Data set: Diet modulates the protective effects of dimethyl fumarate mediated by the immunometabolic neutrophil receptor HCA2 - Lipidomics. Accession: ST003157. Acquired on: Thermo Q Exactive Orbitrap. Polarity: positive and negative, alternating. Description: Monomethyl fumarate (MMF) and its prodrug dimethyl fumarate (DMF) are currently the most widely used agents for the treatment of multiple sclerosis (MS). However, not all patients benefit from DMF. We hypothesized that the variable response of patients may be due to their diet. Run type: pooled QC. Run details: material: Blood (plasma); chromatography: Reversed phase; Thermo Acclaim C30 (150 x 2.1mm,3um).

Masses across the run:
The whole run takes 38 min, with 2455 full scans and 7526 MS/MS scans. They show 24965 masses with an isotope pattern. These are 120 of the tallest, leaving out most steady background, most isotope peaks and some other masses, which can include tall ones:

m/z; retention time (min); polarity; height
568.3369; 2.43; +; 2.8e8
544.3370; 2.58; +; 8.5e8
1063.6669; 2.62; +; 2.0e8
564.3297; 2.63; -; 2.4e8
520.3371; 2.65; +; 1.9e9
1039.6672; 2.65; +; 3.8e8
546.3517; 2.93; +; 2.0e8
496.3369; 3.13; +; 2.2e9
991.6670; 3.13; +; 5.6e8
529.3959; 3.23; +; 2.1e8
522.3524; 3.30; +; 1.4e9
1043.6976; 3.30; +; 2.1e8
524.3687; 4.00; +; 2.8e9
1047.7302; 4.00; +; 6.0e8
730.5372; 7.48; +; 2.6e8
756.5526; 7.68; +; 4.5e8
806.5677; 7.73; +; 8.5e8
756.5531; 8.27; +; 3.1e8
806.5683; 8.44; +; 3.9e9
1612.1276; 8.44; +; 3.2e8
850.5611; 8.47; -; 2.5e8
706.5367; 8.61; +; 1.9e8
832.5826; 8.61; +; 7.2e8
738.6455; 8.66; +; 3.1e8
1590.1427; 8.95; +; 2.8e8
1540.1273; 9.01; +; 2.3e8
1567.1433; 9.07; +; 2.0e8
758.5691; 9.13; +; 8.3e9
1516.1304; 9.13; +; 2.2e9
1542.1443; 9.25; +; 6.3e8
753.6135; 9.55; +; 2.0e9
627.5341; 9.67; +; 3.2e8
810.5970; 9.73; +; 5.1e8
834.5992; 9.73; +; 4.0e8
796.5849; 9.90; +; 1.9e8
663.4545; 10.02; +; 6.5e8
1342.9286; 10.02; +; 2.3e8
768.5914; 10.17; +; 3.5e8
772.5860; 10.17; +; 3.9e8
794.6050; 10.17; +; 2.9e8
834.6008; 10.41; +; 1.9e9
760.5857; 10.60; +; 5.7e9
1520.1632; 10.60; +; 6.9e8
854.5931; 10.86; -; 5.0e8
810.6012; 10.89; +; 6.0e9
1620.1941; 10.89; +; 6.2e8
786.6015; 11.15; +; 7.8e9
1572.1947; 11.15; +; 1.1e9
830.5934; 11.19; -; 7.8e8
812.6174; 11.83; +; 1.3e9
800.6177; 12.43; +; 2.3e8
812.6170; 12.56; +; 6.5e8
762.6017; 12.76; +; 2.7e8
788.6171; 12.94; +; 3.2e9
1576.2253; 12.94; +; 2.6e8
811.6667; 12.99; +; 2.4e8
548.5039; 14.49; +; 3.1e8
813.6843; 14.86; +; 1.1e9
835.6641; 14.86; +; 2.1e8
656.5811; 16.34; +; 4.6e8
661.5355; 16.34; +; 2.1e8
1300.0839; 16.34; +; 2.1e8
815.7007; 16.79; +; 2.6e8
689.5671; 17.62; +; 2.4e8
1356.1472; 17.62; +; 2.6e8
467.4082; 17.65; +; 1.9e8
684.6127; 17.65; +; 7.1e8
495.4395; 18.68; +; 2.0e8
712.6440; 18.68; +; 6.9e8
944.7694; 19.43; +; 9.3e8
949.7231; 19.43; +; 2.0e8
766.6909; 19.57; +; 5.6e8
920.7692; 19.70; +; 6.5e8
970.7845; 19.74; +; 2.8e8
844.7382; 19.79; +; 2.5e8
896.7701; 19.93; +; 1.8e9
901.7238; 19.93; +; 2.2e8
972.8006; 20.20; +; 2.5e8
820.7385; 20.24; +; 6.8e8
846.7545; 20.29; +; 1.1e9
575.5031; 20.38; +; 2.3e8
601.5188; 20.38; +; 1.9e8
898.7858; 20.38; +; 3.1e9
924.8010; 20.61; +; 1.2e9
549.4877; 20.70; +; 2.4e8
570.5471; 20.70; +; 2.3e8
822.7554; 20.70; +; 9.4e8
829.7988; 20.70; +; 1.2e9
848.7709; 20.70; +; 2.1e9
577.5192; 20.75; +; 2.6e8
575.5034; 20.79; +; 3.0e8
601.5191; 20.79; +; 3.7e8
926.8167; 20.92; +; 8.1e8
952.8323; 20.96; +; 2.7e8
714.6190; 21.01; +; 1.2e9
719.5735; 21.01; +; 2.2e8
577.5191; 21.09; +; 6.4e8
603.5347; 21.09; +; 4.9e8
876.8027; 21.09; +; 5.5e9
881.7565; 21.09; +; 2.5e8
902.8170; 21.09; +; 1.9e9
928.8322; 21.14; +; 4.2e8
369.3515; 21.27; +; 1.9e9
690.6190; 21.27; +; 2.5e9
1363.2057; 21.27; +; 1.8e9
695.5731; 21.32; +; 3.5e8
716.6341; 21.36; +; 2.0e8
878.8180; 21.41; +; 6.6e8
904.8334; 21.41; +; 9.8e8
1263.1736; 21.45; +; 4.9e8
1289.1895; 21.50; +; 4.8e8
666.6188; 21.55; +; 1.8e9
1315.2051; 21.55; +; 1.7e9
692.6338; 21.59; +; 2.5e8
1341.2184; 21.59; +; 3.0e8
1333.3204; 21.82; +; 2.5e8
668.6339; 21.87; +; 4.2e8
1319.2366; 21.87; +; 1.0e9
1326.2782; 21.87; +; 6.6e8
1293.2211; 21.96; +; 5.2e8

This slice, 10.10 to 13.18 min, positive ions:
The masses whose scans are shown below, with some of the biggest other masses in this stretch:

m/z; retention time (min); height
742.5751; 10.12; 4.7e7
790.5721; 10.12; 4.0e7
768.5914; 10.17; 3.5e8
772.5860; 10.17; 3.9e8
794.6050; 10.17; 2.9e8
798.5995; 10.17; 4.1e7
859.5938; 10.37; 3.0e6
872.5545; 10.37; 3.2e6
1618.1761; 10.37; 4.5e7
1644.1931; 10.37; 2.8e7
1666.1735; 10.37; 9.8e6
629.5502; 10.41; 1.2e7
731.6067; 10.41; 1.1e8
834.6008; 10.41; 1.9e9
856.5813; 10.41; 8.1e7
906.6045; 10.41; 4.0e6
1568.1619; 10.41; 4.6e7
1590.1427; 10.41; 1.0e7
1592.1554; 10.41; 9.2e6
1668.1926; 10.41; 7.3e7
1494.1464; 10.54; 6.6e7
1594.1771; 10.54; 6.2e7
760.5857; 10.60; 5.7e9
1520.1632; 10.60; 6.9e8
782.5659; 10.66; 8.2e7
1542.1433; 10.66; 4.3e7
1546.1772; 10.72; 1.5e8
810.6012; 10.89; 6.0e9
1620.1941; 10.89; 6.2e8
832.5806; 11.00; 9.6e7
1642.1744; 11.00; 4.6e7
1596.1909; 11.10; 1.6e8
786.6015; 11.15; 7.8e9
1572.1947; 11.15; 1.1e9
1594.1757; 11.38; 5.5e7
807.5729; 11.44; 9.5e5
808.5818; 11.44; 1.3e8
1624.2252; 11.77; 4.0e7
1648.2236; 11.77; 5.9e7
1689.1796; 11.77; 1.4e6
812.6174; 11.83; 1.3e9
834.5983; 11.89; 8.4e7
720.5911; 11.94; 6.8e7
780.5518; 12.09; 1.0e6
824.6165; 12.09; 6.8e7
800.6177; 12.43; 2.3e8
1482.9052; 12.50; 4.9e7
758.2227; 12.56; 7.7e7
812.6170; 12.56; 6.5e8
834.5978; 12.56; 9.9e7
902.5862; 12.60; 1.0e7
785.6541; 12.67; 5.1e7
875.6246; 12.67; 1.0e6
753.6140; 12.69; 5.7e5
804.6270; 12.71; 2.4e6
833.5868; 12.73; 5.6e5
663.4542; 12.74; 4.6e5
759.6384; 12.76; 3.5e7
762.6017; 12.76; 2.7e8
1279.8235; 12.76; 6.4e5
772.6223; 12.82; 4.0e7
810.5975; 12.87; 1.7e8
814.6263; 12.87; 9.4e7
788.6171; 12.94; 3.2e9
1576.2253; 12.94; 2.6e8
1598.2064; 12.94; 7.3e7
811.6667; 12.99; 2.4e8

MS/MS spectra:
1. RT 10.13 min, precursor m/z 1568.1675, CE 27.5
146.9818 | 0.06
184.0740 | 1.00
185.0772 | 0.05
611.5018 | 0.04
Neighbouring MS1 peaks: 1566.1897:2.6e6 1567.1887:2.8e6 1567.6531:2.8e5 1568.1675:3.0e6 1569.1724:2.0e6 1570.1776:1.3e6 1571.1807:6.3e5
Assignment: Likely the lipid PC O-36:4;O (C44H82NO8P, [2M+H]+). Another ion of the same compound would help confirm this.
Peak assignments: 184.0740: C5H15NO4P+

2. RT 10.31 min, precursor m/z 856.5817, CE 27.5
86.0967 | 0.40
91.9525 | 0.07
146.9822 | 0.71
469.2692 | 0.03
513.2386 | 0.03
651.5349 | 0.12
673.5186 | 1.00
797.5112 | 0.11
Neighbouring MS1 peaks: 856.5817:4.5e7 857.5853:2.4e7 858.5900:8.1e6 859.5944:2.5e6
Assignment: Likely the lipid PC 40:6 (C48H84NO8P, [M+Na]+).
Peak assignments: 86.0967: C5H12N+; 146.9822: C2H5NaO4P+; 797.5112: C45H75NaO8P+ loss of C3H9N

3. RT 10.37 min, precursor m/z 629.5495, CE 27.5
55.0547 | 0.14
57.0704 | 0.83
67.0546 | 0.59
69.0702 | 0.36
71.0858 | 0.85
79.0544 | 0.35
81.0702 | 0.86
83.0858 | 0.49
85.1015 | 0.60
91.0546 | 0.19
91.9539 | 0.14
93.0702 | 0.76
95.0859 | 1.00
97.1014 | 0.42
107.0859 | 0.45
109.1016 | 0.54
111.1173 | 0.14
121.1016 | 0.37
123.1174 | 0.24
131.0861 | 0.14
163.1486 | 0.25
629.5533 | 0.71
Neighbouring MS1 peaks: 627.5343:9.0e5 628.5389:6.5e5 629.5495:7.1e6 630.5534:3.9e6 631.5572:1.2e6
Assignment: Ion formula probably C41H73O4+.
Peak assignments: 55.0547: C4H7+; 57.0704: C4H9+; 67.0546: C5H7+; 69.0702: C5H9+; 71.0858: C5H11+; 79.0544: C6H7+; 81.0702: C6H9+; 83.0858: C6H11+; 85.1015: C6H13+; 91.0546: C7H7+; 93.0702: C7H9+; 95.0859: C7H11+; 97.1014: C7H13+; 107.0859: C8H11+; 109.1016: C8H13+; 111.1173: C8H15+; 121.1016: C9H13+; 123.1174: C9H15+; 131.0861: C10H11+; 163.1486: C12H19+; 629.5533: C41H73O4+ precursor

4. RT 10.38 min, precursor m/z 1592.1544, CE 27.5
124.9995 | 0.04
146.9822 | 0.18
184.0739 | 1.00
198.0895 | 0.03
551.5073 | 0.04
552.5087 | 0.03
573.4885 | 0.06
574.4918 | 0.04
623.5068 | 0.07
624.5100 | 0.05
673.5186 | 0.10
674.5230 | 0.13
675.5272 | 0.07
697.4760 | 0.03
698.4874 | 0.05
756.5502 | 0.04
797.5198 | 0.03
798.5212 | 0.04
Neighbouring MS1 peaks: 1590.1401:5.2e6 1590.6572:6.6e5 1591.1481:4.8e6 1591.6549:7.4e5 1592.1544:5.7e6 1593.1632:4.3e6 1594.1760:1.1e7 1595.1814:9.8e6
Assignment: Ion formula probably C90H165N2O16P2+.
Peak assignments: 184.0739: C5H15NO4P+

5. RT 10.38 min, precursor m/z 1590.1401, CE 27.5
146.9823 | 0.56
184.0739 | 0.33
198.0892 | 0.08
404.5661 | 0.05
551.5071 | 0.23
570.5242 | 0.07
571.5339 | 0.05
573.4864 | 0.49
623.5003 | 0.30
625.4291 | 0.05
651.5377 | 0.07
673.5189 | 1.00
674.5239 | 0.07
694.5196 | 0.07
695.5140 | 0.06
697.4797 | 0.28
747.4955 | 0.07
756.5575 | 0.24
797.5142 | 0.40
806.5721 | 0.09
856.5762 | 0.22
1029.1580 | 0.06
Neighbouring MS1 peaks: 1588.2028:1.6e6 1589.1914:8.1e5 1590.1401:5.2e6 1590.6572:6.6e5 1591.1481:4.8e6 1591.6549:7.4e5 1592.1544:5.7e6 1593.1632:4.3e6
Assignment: This mass peaks at the same time as that of scan 1, and together they fit one molecule, C44H82NO8P, as [2M+H]+ there and [2M+Na]+ here. So this ion is probably C88H164N2NaO16P2+.

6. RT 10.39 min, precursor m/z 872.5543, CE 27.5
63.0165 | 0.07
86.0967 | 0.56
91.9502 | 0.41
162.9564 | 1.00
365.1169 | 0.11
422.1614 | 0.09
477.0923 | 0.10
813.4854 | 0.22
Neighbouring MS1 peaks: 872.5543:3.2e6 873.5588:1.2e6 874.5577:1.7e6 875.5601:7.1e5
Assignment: Comes out with scan 2, and the two masses fit one molecule, C48H84NO8P, as [M+Na]+ there and [M+K]+ here. A weak lead: PC 40:6, C48H84NO8P, [M+K]+. Another ion of the same compound would help confirm this.
Peak assignments: 86.0967: C5H12N+; 162.9564: C2H5KO4P+; 813.4854: C45H75KO8P+ loss of C3H9N

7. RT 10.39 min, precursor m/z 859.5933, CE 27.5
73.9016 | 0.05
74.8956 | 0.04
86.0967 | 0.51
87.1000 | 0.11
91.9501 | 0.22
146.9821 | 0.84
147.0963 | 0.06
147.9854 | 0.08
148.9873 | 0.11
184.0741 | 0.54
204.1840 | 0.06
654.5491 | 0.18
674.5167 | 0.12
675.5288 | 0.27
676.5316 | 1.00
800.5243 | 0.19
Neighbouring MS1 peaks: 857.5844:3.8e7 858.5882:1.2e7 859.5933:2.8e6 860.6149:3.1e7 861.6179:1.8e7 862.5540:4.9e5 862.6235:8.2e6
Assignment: Mass differences fit C3H9N to 800.5243. Low-mass fragments fit 86.0967 C5H12N+.

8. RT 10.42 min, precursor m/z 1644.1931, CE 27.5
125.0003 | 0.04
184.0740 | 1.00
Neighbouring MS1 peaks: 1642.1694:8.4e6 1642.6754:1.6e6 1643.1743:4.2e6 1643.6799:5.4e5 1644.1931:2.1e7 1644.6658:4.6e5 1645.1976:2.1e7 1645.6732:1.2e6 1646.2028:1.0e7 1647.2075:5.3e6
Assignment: Ion formula probably C94H169N2O16P2+.
Peak assignments: 184.0740: C5H15NO4P+

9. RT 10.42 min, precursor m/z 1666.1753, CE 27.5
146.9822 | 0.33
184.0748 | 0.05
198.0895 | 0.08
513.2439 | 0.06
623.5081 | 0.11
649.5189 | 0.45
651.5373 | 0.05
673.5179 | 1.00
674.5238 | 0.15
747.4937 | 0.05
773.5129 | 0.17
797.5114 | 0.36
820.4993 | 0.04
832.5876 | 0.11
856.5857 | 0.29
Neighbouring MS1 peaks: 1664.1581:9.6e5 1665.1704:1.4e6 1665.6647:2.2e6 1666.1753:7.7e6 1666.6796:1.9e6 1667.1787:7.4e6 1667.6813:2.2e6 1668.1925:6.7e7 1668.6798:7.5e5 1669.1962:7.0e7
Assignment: Ion formula probably C94H168N2NaO16P2+. Another ion of the same compound would help confirm this. Much of the strong signal is not assigned to this ion.

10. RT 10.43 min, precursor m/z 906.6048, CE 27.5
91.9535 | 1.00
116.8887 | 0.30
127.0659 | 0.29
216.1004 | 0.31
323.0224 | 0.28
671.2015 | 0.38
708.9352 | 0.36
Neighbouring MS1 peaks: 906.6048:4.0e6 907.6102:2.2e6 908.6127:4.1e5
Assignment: Ion formula probably C47H89NO13P+. Another ion of the same compound would help confirm this. Much of the strong signal is not assigned to this ion.

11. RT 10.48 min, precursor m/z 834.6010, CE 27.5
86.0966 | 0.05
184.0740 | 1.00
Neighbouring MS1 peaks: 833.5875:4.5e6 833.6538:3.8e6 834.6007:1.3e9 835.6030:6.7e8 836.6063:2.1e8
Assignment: Appears at about the same time as scan 2, and the two masses fit one molecule, C48H84NO8P, as [M+Na]+ there and [M+H]+ here. Level 3: PC 40:6 | C48H84NO8P | [M+H]+. Sum composition; the individual chains are not resolved.
Peak assignments: 86.0966: C5H12N+; 184.0740: C5H15NO4P+

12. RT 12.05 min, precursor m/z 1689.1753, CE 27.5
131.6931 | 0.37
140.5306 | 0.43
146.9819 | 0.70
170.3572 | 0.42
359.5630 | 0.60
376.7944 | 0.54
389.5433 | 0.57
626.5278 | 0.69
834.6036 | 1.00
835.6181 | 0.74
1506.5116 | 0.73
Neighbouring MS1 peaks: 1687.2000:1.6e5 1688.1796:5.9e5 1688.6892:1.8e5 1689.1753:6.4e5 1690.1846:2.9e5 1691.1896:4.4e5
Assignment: Ion formula probably C94H168N3O18P2+. Another ion of the same compound would help confirm this. Much of the strong signal is not assigned to this ion.

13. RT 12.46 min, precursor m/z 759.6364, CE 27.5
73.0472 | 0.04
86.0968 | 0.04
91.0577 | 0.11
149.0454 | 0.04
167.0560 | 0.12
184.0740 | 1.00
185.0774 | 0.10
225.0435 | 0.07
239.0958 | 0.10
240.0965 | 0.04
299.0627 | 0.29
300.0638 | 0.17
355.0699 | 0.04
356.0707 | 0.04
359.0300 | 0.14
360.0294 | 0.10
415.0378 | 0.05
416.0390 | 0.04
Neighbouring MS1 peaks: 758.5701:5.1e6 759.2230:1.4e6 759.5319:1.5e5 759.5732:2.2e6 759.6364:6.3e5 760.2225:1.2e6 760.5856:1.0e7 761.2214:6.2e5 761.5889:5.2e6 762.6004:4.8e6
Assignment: Likely the lipid SM 38:1;O2 (C43H87N2O6P, [M+H]+). The spectrum may be mixed.
Peak assignments: 86.0968: C5H12N+; 184.0740: C5H15NO4P+

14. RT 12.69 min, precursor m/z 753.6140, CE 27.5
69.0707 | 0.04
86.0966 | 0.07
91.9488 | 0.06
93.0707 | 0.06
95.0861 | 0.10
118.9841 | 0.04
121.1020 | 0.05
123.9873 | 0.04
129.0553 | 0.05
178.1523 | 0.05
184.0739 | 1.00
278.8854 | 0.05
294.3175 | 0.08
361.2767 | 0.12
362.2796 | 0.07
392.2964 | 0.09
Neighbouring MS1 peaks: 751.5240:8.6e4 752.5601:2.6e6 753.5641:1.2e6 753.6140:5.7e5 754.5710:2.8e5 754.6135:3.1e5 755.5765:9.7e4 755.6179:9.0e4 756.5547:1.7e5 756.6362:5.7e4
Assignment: Low-mass fragments fit 95.0861 C7H11+, 93.0707 C7H9+, 86.0966 C5H12N+. The spectrum may be mixed.

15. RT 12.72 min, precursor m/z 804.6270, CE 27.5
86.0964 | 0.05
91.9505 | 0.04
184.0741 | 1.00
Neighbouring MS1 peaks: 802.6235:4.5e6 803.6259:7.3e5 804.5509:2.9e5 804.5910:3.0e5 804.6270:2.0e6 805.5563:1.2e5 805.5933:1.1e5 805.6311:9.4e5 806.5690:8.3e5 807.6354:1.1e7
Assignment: Ion formula probably C48H87NO6P+. Another ion of the same compound would help confirm this.
Peak assignments: 86.0964: C5H12N+; 184.0741: C5H15NO4P+

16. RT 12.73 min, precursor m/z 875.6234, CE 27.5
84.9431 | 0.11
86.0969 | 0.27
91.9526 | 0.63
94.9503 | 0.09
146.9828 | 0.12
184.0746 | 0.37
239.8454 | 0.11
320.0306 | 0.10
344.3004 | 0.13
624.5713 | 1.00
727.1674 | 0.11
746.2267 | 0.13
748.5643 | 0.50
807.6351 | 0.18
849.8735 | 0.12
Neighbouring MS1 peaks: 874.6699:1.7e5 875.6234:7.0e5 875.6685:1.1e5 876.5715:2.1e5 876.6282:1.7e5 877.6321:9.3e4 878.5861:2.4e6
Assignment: Ion formula probably C48H89N2NaO8P+. Another ion of the same compound would help confirm this.
Peak assignments: 86.0969: C5H12N+; 146.9828: C2H5NaO4P+

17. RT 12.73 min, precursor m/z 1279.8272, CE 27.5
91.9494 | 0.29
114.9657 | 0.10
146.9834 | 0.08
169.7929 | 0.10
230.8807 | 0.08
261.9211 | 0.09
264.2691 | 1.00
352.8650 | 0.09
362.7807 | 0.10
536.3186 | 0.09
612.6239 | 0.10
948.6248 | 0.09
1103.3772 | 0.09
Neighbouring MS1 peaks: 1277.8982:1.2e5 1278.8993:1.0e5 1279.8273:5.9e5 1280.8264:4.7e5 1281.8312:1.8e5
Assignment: C65H119N2O22+; most likely C65H118N2O22 as [M+H]+. No structure assigned. A better scan would help confirm this.
Structure candidates for C65H118N2O22 [M+H]+, most likely first: CCCCCCCCC=CCCCCCCCCCCCCCC(=O)NC(COC1OC(CO)C(OC2OC(CO)C(O)C(OC3(C(=O)O)CC(O)C(NC(=O)CO)C(C(O)C(O)CO)O3)C2O)C(O)C1O)C(O)C=CCCCCCCCCCCCCC (11%); something else (89%)
Peak assignments: 264.2691: C18H34N+; 948.6248: C49H90NO16+

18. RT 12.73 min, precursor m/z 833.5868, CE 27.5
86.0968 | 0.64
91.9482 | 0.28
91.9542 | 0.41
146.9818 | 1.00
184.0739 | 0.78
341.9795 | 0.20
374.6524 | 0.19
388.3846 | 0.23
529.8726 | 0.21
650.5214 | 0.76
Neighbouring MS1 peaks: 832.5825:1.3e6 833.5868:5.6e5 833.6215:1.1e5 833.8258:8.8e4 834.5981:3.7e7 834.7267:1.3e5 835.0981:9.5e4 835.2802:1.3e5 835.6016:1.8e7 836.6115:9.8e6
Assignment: Lipid PC 38:4 (C46H84NO8P, [M+Na]+); chains and positions are not fixed. The selected precursor is its M+1 isotope peak.

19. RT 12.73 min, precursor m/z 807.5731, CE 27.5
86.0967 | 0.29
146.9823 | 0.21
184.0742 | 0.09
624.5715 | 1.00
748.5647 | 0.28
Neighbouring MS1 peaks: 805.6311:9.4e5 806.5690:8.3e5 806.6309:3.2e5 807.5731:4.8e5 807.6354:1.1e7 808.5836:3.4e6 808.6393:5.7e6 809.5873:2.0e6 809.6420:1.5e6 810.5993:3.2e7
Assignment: Likely the lipid PC 38:6 (C46H80NO8P, [M+H]+). The selected precursor is its M+1 isotope peak. The spectrum may be mixed.

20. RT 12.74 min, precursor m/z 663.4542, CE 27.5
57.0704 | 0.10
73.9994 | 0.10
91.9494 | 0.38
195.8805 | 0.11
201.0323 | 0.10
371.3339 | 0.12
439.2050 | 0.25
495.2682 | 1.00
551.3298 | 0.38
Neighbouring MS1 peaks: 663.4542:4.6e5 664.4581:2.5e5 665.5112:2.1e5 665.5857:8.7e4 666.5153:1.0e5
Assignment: Likely Tris(2,4-di-tert-butylphenyl)phosphate, CC(C)(C)c1ccc(OP(=O)(Oc2ccc(C(C)(C)C)cc2C(C)(C)C)Oc2ccc(C(C)(C)C)cc2C(C)(C)C)c(C(C)(C)C)c1 or a close isomer (C42H63O4P, [M+H]+).
Structure candidates for C42H63O4P [M+H]+, most likely first: Tris(2,4-di-tert-butylphenyl)phosphate, CC(C)(C)c1ccc(OP(=O)(Oc2ccc(C(C)(C)C)cc2C(C)(C)C)Oc2ccc(C(C)(C)C)cc2C(C)(C)C)c(C(C)(C)C)c1 (37%); tris(3,5-ditert-butylphenyl) phosphate, CC(C)(C)c1cc(OP(=O)(Oc2cc(C(C)(C)C)cc(C(C)(C)C)c2)Oc2cc(C(C)(C)C)cc(C(C)(C)C)c2)cc(C(C)(C)C)c1 (4%); something else (59%)
Peak assignments: 57.0704: C4H9+; 201.0323: C8H10O4P+; 371.3339: C26H43O+; 439.2050: C26H32O4P+; 495.2682: C30H40O4P+ loss of C12H24; 551.3298: C34H48O4P+ loss of C8H16

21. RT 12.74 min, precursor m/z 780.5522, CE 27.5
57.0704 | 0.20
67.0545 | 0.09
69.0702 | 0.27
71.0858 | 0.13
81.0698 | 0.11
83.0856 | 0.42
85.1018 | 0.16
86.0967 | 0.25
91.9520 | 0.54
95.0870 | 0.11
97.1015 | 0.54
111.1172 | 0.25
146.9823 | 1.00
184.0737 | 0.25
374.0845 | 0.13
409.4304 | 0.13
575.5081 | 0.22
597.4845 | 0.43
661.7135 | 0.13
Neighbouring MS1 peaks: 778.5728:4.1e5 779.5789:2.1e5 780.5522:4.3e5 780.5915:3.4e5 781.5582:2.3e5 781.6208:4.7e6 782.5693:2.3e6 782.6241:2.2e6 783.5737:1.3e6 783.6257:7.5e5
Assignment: A weak lead: PC 34:2, C42H80NO8P, [M+Na]+. A better scan would help confirm this.
Peak assignments: 57.0704: C4H9+; 67.0545: C5H7+; 69.0702: C5H9+; 71.0858: C5H11+; 81.0698: C6H9+; 83.0856: C6H11+; 85.1018: C6H13+; 86.0967: C5H12N+; 95.0870: C7H11+; 97.1015: C7H13+; 111.1172: C8H15+; 146.9823: C2H5NaO4P+

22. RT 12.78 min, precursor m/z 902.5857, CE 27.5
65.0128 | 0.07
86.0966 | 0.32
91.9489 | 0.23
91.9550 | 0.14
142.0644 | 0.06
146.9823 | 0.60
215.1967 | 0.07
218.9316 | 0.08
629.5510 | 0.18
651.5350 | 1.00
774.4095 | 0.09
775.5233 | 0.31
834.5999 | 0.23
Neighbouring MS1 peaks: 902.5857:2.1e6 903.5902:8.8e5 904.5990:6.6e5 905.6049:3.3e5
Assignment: Ion formula probably C49H86NNaO10P+. Another ion of the same compound would help confirm this.
Peak assignments: 86.0966: C5H12N+; 142.0644: C3H13NO3P+; 146.9823: C2H5NaO4P+; 218.9316: C3HNaO8P+

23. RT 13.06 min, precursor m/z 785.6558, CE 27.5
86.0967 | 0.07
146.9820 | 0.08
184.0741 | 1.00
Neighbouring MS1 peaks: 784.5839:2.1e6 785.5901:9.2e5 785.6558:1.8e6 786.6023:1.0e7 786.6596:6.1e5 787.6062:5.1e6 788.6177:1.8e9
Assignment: Lipid SM 40:2;O2 (C45H89N2O6P, [M+H]+); chains and positions are not fixed.
Peak assignments: 86.0967: C5H12N+; 184.0741: C5H15NO4P+

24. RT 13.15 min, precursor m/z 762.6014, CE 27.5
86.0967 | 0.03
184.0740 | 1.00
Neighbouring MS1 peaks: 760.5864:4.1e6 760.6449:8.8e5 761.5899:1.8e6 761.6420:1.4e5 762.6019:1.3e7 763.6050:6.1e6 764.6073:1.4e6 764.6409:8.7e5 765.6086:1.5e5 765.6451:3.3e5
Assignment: Lipid PC 34:0 (C42H84NO8P, [M+H]+); chains and positions are not fixed.
Peak assignments: 184.0740: C5H15NO4P+

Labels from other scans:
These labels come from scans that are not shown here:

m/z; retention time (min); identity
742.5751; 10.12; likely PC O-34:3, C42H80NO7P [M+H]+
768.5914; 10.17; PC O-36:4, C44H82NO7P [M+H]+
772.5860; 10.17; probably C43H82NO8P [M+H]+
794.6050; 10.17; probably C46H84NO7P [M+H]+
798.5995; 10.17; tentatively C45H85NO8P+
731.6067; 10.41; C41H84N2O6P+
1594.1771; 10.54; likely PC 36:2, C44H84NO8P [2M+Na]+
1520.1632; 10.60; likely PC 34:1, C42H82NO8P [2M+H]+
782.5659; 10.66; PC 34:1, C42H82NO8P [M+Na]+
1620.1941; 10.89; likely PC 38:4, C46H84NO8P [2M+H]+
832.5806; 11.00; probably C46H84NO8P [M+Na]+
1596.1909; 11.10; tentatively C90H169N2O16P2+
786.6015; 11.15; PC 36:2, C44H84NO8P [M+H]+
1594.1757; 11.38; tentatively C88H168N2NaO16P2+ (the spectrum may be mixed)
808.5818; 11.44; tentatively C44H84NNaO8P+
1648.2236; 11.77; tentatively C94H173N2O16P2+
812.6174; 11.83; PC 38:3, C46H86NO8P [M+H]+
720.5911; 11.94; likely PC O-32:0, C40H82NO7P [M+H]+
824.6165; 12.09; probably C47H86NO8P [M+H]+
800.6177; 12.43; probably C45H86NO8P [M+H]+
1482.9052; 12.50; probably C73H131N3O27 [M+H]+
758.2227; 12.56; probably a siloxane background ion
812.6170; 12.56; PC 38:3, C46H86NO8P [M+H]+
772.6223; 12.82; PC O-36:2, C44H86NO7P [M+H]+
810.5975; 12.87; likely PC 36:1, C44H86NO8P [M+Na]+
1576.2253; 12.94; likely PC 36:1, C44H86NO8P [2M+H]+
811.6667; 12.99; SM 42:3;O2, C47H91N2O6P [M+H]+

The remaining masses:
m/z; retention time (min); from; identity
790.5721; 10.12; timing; probably [M+Na]+ of the molecule that gives 768.5914 (PC O-36:4)
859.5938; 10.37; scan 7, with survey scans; probably an isotope peak of 856.5813
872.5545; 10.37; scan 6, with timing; probably [M+K]+ of the molecule that gives 834.6008 (PC 40:6)
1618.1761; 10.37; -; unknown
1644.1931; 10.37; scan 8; tentatively C94H169N2O16P2+
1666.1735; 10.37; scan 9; tentatively C94H168N2NaO16P2+ (the spectrum may be mixed)
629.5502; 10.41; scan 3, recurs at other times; tentatively C41H73O4+ (perhaps background, or a peak's tail)
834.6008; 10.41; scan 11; PC 40:6, C48H84NO8P [M+H]+
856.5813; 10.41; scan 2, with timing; probably [M+Na]+ of the molecule that gives 834.6008 (PC 40:6)
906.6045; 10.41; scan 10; tentatively C47H89NO13P+ (the spectrum may be mixed)
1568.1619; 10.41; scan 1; likely PC O-36:4;O, C44H82NO8P [2M+H]+
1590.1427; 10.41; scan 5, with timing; probably [2M+Na]+ of the molecule that gives 1568.1619 (likely PC O-36:4;O)
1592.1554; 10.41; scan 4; tentatively C90H165N2O16P2+
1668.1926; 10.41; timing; probably [2M+H]+ of the molecule that gives 834.6008 (PC 40:6)
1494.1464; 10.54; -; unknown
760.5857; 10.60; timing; probably [M+H]+ of the molecule that gives 782.5659 (PC 34:1)
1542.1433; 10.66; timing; probably [2M+Na]+ of the molecule that gives 782.5659 (PC 34:1)
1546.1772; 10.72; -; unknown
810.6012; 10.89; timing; probably [M+H]+ of the molecule that gives 1620.1941 (likely PC 38:4)
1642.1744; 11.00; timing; probably [2M+Na]+ of the molecule that gives 832.5806 (C46H84NO8P)
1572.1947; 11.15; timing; probably [2M+H]+ of the molecule that gives 786.6015 (PC 36:2)
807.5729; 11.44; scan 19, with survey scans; probably an isotope peak of 806.5680
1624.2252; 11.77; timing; probably [2M+H]+ of the molecule that gives 812.6174 (PC 38:3)
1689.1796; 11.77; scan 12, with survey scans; probably an isotope peak of 1687.1812, and not the ion that its scan alone suggests
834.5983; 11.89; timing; probably [M+Na]+ of the molecule that gives 812.6174 (PC 38:3)
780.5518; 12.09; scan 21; tentatively PC 34:2, C42H80NO8P [M+Na]+
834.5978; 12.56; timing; probably [M+Na]+ of the molecule that gives 812.6170 (PC 38:3)
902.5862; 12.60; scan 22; tentatively C49H86NNaO10P+
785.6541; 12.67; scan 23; SM 40:2;O2, C45H89N2O6P [M+H]+
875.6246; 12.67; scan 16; tentatively C48H89N2NaO8P+
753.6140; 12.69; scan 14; unknown
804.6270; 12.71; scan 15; tentatively C48H87NO6P+
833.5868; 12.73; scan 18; perhaps an isotope peak of C46H84NNaO8P+
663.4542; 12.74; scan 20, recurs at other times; likely Tris(2,4-di-tert-butylphenyl)phosphate or an isomer, C42H63O4P [M+H]+, usually a lab contaminant (perhaps background, or a peak's tail)
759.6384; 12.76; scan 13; likely SM 38:1;O2, C43H87N2O6P [M+H]+ (the spectrum may be mixed)
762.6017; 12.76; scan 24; PC 34:0, C42H84NO8P [M+H]+
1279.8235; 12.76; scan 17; probably C65H118N2O22 [M+H]+
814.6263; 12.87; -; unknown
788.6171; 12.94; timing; probably [M+H]+ of the molecule that gives 810.5975 (likely PC 36:1)
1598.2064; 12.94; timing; probably [2M+Na]+ of the molecule that gives 810.5975 (likely PC 36:1)

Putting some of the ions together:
- At 10.17 min, 2 masses probably come from one molecule, PC O-36:4 (C44H82NO7P): 768.5914 [M+H]+ and 790.5721 [M+Na]+.
- At 10.41 min, 4 masses probably come from one molecule, PC 40:6 (C48H84NO8P): 834.6008 [M+H]+, 856.5813 [M+Na]+, 872.5545 [M+K]+ and 1668.1926 [2M+H]+.
- At 10.41 min, 2 masses probably come from one molecule, likely PC O-36:4;O (C44H82NO8P): 1568.1619 [2M+H]+ and 1590.1427 [2M+Na]+.
- At 10.66 min, 3 masses probably come from one molecule, PC 34:1 (C42H82NO8P): 782.5659 [M+Na]+, 760.5857 [M+H]+ and 1542.1433 [2M+Na]+.
- At 10.89 min, 2 masses probably come from one molecule, likely PC 38:4 (C46H84NO8P): 1620.1941 [2M+H]+ and 810.6012 [M+H]+.
- At 11.00 min, 2 masses probably come from one molecule, C46H84NO8P: 832.5806 [M+Na]+ and 1642.1744 [2M+Na]+.
- At 11.15 min, 2 masses probably come from one molecule, PC 36:2 (C44H84NO8P): 786.6015 [M+H]+ and 1572.1947 [2M+H]+.
- At 11.83 min, 3 masses probably come from one molecule, PC 38:3 (C46H86NO8P): 812.6174 [M+H]+, 834.5983 [M+Na]+ and 1624.2252 [2M+H]+.
- At 12.56 min, 2 masses probably come from one molecule, PC 38:3 (C46H86NO8P): 812.6170 [M+H]+ and 834.5978 [M+Na]+.
- At 12.87 min, 3 masses probably come from one molecule, likely PC 36:1 (C44H86NO8P): 810.5975 [M+Na]+, 788.6171 [M+H]+ and 1598.2064 [2M+Na]+.